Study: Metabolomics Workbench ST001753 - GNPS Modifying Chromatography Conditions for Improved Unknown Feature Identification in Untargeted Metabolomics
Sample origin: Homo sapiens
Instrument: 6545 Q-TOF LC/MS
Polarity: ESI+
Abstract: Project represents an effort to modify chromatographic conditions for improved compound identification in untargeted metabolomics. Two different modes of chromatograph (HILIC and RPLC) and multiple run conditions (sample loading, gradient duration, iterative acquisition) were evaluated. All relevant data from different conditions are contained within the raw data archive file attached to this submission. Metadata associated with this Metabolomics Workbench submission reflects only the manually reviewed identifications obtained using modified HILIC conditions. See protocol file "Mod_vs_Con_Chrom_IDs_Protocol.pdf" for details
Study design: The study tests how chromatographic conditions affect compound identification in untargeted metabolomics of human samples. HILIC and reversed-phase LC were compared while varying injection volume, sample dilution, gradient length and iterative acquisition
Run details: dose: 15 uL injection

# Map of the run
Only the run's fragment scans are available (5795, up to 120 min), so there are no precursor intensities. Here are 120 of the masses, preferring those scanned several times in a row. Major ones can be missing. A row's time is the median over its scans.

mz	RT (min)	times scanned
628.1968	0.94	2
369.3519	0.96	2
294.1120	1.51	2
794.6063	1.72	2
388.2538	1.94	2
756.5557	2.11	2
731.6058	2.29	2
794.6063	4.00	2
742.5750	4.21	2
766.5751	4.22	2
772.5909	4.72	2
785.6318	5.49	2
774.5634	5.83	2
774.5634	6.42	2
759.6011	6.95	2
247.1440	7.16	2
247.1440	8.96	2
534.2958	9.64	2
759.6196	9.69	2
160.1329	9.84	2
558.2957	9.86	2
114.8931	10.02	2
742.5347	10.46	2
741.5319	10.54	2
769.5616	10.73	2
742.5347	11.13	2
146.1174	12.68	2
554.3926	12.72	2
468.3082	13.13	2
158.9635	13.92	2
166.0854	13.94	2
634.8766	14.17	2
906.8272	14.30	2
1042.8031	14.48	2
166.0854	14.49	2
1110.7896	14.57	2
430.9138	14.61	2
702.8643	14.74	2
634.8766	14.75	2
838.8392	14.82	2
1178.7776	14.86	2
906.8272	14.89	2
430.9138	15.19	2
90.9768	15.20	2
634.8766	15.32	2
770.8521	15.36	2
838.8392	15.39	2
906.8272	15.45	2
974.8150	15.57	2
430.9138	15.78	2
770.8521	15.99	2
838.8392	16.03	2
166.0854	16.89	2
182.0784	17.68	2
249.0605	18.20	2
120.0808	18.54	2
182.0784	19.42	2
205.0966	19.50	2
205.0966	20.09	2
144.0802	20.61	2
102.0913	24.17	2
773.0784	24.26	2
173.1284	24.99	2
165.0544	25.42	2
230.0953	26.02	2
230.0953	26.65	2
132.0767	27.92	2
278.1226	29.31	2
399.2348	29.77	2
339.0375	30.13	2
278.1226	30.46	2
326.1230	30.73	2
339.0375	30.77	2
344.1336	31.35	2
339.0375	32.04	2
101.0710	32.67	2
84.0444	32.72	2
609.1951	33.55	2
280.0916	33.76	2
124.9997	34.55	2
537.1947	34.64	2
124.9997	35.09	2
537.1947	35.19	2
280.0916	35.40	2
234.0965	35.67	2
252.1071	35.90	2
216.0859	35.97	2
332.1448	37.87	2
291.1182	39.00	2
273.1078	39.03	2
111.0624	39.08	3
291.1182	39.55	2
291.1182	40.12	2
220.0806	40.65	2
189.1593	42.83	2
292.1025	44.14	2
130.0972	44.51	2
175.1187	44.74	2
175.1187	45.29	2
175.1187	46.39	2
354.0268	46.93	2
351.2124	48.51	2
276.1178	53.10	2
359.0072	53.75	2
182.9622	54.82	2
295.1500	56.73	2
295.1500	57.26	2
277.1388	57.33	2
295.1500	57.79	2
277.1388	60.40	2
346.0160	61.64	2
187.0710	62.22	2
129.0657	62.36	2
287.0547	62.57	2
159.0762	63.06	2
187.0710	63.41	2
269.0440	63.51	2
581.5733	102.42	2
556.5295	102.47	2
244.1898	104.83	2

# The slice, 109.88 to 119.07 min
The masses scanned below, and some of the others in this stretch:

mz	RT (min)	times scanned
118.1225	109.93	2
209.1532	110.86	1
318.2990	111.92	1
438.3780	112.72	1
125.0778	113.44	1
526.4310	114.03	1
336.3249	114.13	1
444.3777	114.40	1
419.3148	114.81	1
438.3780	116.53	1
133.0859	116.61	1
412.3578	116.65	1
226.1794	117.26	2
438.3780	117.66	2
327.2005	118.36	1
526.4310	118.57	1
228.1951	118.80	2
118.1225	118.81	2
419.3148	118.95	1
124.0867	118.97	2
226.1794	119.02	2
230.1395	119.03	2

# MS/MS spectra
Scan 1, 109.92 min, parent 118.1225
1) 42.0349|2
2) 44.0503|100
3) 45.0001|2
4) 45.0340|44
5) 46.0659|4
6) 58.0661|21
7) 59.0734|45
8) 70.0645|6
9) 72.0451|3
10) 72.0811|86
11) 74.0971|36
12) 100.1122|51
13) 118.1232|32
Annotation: [M+H]+ of N,N-Diethylethanolamine (C6H15NO); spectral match. C(C)N(CC)CCO. Class: Organonitrogen compounds.
Peaks:
  44.0503 = C2H6N+ (loss of C4H10O)
  45.0340 = C2H5O+ (loss of C4H11N)
  46.0659 = C2H8N+ (loss of C4H8O)
  58.0661 = C3H8N+ (loss of C3H8O)
  70.0645 = C4H8N+
  72.0811 = C4H10N+ (loss of C2H6O)
  74.0971 = C4H12N+ (loss of C2H4O)
  100.1122 = C6H14N+ (loss of H2O)
  118.1232 = precursor

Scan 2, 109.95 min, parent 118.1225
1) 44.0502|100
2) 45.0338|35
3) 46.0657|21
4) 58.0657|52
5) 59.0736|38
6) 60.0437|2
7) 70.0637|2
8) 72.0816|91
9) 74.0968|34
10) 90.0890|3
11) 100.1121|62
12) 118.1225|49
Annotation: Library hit: N,N-Diethylethanolamine; C6H15NO; [M+H]+; CCN(CC)CCO. A positional isomer or stereoisomer could give the same spectrum. Belongs to Organic nitrogen compounds > Organonitrogen compounds.
Peaks:
  44.0502 = C2H6N+ (loss of C4H10O)
  45.0338 = C2H5O+ (loss of C4H11N)
  46.0657 = C2H8N+ (loss of C4H8O)
  58.0657 = C3H8N+ (loss of C3H8O)
  72.0816 = C4H10N+ (loss of C2H6O)
  74.0968 = C4H12N+ (loss of C2H4O)
  100.1121 = C6H14N+ (loss of H2O)
  118.1225 = precursor

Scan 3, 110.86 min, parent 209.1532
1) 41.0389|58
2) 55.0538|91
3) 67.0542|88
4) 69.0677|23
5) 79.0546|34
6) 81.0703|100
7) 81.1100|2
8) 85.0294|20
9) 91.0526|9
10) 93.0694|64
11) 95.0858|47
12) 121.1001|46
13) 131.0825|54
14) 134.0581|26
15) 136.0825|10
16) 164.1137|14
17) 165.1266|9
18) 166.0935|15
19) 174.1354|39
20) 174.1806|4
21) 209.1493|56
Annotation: Candidate ion formulas, none certain: C13H21O2+, score 0.79. Under C13H21O2+: assigned ions: 165.1266 C11H17O+, 121.1001 C9H13+, 95.0858 C7H11+, 93.0694 C7H9+, 85.0294 C4H5O2+, 81.0703 C6H9+, 79.0546 C6H7+, 67.0542 C5H7+, 55.0538 C4H7+, 41.0389 C3H5+.

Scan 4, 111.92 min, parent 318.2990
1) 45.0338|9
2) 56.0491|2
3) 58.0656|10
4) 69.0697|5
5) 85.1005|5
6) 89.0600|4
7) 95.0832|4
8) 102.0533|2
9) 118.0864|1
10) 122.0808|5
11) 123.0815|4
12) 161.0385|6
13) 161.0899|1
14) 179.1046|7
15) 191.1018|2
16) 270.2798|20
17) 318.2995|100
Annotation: Tentative composition C18H40NO3+.
Candidates for C18H36O3 [M+NH4]+, with the chance of each:
  0.09 2-hydroxyoctadecanoate, CCCCCCCCCCCCCCCCC(O)C(=O)O
  0.05 9-hydroxy-octadecanoate, CCCCCCCCCC(O)CCCCCCCC(=O)O
  0.86 not listed
Peaks:
  45.0338 = C2H5O+
  56.0491 = C3H6N+
  58.0656 = C3H8N+
  69.0697 = C5H9+
  85.1005 = C6H13+
  118.0864 = C5H12NO2+
  122.0808 = C4H12NO3+
  270.2798 = C17H36NO+ (loss of CH4O2)
  318.2995 = precursor

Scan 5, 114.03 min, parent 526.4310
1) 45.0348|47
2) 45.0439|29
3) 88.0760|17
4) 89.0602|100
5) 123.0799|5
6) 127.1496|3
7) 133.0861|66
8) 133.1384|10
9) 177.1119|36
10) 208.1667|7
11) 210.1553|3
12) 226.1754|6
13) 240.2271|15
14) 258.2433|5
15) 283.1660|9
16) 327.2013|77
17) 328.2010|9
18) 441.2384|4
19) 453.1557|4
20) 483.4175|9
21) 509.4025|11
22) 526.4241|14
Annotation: C27H60NO8+; most likely C27H56O8 as [M+NH4]+. No structure assigned. Likely class: Organooxygen compounds.
Candidates for C27H56O8 [M+NH4]+, with the chance of each:
  0.05 CCCCCCCC(CCCCC)OCCOCCOCCOCCOCCOCCOCCO
  0.05 CCCCCCCCCCCC(C)OCCOCCOCCOCCOCCOCCOCCO (in silico)
  0.90 not listed
Peaks:
  123.0799 = C8H11O+
  258.2433 = C15H32NO2+
  327.2013 = C14H31O8+
  509.4025 = C27H57O8+ (loss of NH3)

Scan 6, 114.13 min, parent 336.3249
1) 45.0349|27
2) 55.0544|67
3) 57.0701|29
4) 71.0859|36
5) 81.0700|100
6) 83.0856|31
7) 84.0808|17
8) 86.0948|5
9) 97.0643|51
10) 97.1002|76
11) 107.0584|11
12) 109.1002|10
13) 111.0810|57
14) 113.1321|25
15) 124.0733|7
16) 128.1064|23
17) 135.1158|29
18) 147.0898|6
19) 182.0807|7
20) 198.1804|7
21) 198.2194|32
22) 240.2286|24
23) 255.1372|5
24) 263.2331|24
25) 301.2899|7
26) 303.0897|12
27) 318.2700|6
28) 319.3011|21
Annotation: C22H42NO+; most likely C22H41NO as [M+H]+. No structure assigned.
Peaks:
  55.0544 = C4H7+
  57.0701 = C4H9+
  71.0859 = C5H11+
  81.0700 = C6H9+
  83.0856 = C6H11+
  84.0808 = C5H10N+
  97.0643 = C6H9O+
  97.1002 = C7H13+
  109.1002 = C8H13+
  111.0810 = C7H11O+
  113.1321 = C8H17+
  128.1064 = C7H14NO+
  135.1158 = C10H15+
  301.2899 = C22H37+ (loss of H2O + NH3)
  319.3011 = C22H39O+ (loss of NH3)

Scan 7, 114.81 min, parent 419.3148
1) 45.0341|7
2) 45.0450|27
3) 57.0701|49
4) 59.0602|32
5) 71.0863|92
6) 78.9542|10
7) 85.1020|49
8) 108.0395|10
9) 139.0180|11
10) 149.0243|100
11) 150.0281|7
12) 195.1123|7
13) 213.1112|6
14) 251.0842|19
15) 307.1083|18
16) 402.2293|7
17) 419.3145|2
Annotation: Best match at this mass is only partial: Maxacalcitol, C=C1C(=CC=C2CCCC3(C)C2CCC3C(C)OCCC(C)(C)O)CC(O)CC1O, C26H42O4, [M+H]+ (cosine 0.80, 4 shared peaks). By mass alone: 85.1020 C6H13+, 71.0863 C5H11+, 59.0602 C2H7N2+, 57.0701 C4H9+, 45.0341 C2H5O+.

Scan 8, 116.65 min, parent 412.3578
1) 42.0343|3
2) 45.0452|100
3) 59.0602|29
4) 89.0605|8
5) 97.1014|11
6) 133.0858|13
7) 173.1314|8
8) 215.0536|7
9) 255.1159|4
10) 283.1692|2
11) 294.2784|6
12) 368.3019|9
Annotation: By mass alone: 97.1014 C7H13+, 89.0605 C4H9O2+, 59.0602 C2H7N2+.

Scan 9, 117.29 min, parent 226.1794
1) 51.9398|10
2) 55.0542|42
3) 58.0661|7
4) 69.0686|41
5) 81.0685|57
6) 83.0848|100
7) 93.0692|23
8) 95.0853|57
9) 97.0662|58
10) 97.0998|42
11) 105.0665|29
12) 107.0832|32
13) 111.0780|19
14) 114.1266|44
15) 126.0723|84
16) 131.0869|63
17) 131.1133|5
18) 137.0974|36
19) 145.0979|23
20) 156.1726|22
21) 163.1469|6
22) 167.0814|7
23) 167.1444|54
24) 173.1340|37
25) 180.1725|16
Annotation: Composition C13H24NO2+; not identified further. This scan alone may not settle the call.

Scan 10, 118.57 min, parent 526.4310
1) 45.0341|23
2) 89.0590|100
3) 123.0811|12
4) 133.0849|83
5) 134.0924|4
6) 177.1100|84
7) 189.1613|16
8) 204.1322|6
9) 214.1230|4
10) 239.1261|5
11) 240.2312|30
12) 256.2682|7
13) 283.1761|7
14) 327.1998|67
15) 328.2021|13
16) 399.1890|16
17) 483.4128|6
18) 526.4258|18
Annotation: Composition C27H60NO8+; not identified further. Likely class: Organooxygen compounds.
Peaks:
  45.0341 = C2H5O+
  123.0811 = C8H11O+
  239.1261 = C13H19O4+
  240.2312 = C15H30NO+
  283.1761 = C12H27O7+
  327.1998 = C14H31O8+
  526.4258 = precursor

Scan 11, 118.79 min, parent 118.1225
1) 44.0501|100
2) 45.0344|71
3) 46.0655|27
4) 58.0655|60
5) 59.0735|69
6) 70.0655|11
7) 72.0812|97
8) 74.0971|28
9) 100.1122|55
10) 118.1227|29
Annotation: Neutral formula C6H15NO ([M+H]+); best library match N,N-Diethylethanolamine, SMILES CCN(CC)CCO. Regioisomers cannot be ruled out by MS2. Class: Organic nitrogen compounds / Organonitrogen compounds.
Peaks:
  44.0501 = C2H6N+ (loss of C4H10O)
  45.0344 = C2H5O+ (loss of C4H11N)
  46.0655 = C2H8N+ (loss of C4H8O)
  58.0655 = C3H8N+ (loss of C3H8O)
  70.0655 = C4H8N+
  72.0812 = C4H10N+ (loss of C2H6O)
  74.0971 = C4H12N+ (loss of C2H4O)
  100.1122 = C6H14N+ (loss of H2O)
  118.1227 = precursor

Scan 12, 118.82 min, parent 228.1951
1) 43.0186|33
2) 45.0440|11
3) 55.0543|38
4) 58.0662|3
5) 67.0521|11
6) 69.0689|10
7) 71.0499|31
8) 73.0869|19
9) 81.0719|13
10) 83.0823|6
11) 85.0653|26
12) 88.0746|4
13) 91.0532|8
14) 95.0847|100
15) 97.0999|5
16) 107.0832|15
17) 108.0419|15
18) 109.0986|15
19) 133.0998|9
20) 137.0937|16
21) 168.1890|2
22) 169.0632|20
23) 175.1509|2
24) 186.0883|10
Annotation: Composition C13H26NO2+; not identified further.
Peaks:
  43.0186 = C2H3O+
  55.0543 = C4H7+
  69.0689 = C5H9+
  71.0499 = C4H7O+
  85.0653 = C5H9O+
  91.0532 = C7H7+
  95.0847 = C7H11+

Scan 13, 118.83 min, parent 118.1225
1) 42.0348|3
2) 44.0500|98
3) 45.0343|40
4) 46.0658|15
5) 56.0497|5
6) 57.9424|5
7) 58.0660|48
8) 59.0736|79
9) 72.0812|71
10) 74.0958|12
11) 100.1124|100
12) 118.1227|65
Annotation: Level 2: N,N-Diethylethanolamine | C6H15NO | [M+H]+ | CCN(CC)CCO Stereochemistry is not determined. Class: Organic nitrogen compounds > Organonitrogen compounds.
Peaks:
  44.0500 = C2H6N+ (loss of C4H10O)
  45.0343 = C2H5O+ (loss of C4H11N)
  46.0658 = C2H8N+ (loss of C4H8O)
  56.0497 = C3H6N+
  58.0660 = C3H8N+ (loss of C3H8O)
  72.0812 = C4H10N+ (loss of C2H6O)
  74.0958 = C4H12N+ (loss of C2H4O)
  100.1124 = C6H14N+ (loss of H2O)
  118.1227 = precursor

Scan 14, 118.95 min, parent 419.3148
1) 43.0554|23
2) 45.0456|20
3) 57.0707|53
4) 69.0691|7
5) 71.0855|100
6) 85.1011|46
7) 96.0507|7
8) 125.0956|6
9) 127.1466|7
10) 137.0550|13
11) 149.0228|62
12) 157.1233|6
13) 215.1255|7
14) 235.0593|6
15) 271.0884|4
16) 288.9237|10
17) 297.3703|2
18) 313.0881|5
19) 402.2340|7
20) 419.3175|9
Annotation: Neutral formula C26H42O4 ([M+H]+); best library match Bis(3,5,5-trimethylhexyl) phthalate, SMILES CC(CCOC(=O)c1ccccc1C(=O)OCCC(C)CC(C)(C)C)CC(C)(C)C. The spectrum does not separate it from Maxacalcitol (C=C1C(=CC=C2CCCC3(C)C2CCC3C(C)OCCC(C)(C)O)CC(O)CC1O).
Peaks:
  57.0707 = C4H9+
  71.0855 = C5H11+
  85.1011 = C6H13+
  149.0228 = C8H5O3+
  419.3175 = precursor

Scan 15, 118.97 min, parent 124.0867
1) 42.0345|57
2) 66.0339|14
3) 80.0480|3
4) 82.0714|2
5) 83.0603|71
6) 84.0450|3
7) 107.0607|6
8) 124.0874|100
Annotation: Composition C6H10N3+; not identified further. Possibly formed in the source.
Peaks:
  42.0345 = C2H4N+ (loss of C4H6N2)
  66.0339 = C4H4N+ (loss of C2H6N2)
  83.0603 = C4H7N2+ (loss of C2H3N)
  107.0607 = C6H7N2+ (loss of NH3)
  124.0874 = precursor

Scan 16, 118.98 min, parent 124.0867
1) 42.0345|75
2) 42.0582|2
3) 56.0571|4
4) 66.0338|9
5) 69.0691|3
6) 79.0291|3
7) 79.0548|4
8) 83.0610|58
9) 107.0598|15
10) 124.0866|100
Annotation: Composition C6H10N3+; not identified further. Possibly formed in the source.
Peaks:
  42.0345 = C2H4N+ (loss of C4H6N2)
  66.0338 = C4H4N+ (loss of C2H6N2)
  79.0291 = C4H3N2+ (loss of C2H7N)
  83.0610 = C4H7N2+ (loss of C2H3N)
  107.0598 = C6H7N2+ (loss of NH3)
  124.0866 = precursor

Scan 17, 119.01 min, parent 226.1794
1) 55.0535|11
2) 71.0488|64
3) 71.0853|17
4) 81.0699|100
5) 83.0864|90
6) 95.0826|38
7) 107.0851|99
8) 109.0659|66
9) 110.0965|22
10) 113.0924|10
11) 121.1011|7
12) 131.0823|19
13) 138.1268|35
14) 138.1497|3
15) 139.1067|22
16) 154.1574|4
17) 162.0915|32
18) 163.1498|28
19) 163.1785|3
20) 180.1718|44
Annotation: Composition C13H24NO2+; not identified further.
Peaks:
  55.0535 = C4H7+
  71.0488 = C4H7O+
  71.0853 = C5H11+
  81.0699 = C6H9+
  83.0864 = C6H11+
  107.0851 = C8H11+
  110.0965 = C7H12N+
  121.1011 = C9H13+
  138.1268 = C9H16N+ (loss of C4H8O2)

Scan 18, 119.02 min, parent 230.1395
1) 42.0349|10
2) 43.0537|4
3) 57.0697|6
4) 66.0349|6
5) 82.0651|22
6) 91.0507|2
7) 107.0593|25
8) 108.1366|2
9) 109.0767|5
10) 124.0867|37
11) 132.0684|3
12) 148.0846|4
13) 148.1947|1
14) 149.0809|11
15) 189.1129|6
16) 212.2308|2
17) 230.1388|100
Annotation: Composition C12H16N5+; not identified further. Likely class: Diazines.
Peaks:
  42.0349 = C2H4N+
  43.0537 = C3H7+
  57.0697 = C4H9+
  82.0651 = C5H8N+
  107.0593 = C6H7N2+
  109.0767 = C6H9N2+
  124.0867 = C6H10N3+
  189.1129 = C10H13N4+ (loss of C2H3N)
  230.1388 = precursor

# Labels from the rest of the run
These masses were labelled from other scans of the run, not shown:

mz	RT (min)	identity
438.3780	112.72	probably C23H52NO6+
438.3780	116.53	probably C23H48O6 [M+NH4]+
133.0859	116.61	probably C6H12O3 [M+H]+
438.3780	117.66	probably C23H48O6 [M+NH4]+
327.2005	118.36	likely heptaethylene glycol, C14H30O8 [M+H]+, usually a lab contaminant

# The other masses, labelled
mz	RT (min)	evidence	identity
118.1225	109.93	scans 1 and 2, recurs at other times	putatively N,N-Diethylethanolamine, C6H15NO [M+H]+, usually a lab contaminant (perhaps background, or a peak's tail)
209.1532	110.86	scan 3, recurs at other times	unknown (perhaps background, or a peak's tail)
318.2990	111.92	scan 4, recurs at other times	tentatively C18H40NO3+ (perhaps background, or a peak's tail)
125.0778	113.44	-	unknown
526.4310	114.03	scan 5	probably C27H56O8 [M+NH4]+
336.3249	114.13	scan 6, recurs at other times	probably C22H41NO [M+H]+ (perhaps background, or a peak's tail)
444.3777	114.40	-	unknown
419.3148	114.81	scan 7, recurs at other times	unknown (perhaps background, or a peak's tail)
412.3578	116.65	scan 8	unknown
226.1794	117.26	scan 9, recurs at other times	probably C13H24NO2+ (perhaps background, or a peak's tail)
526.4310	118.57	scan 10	C27H60NO8+
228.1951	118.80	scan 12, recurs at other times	C13H26NO2+ (perhaps background, or a peak's tail)
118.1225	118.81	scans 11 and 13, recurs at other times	putatively N,N-Diethylethanolamine, C6H15NO [M+H]+, usually a lab contaminant (perhaps background, or a peak's tail)
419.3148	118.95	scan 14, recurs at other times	putatively Bis(3,5,5-trimethylhexyl) phthalate or an isomer, C26H42O4 [M+H]+, usually a lab contaminant (perhaps background, or a peak's tail)
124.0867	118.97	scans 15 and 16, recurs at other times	C6H10N3+ (perhaps background, or a peak's tail)
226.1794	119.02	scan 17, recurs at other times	C13H24NO2+ (perhaps background, or a peak's tail)
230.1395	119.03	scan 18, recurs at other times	C12H16N5+ (perhaps background, or a peak's tail)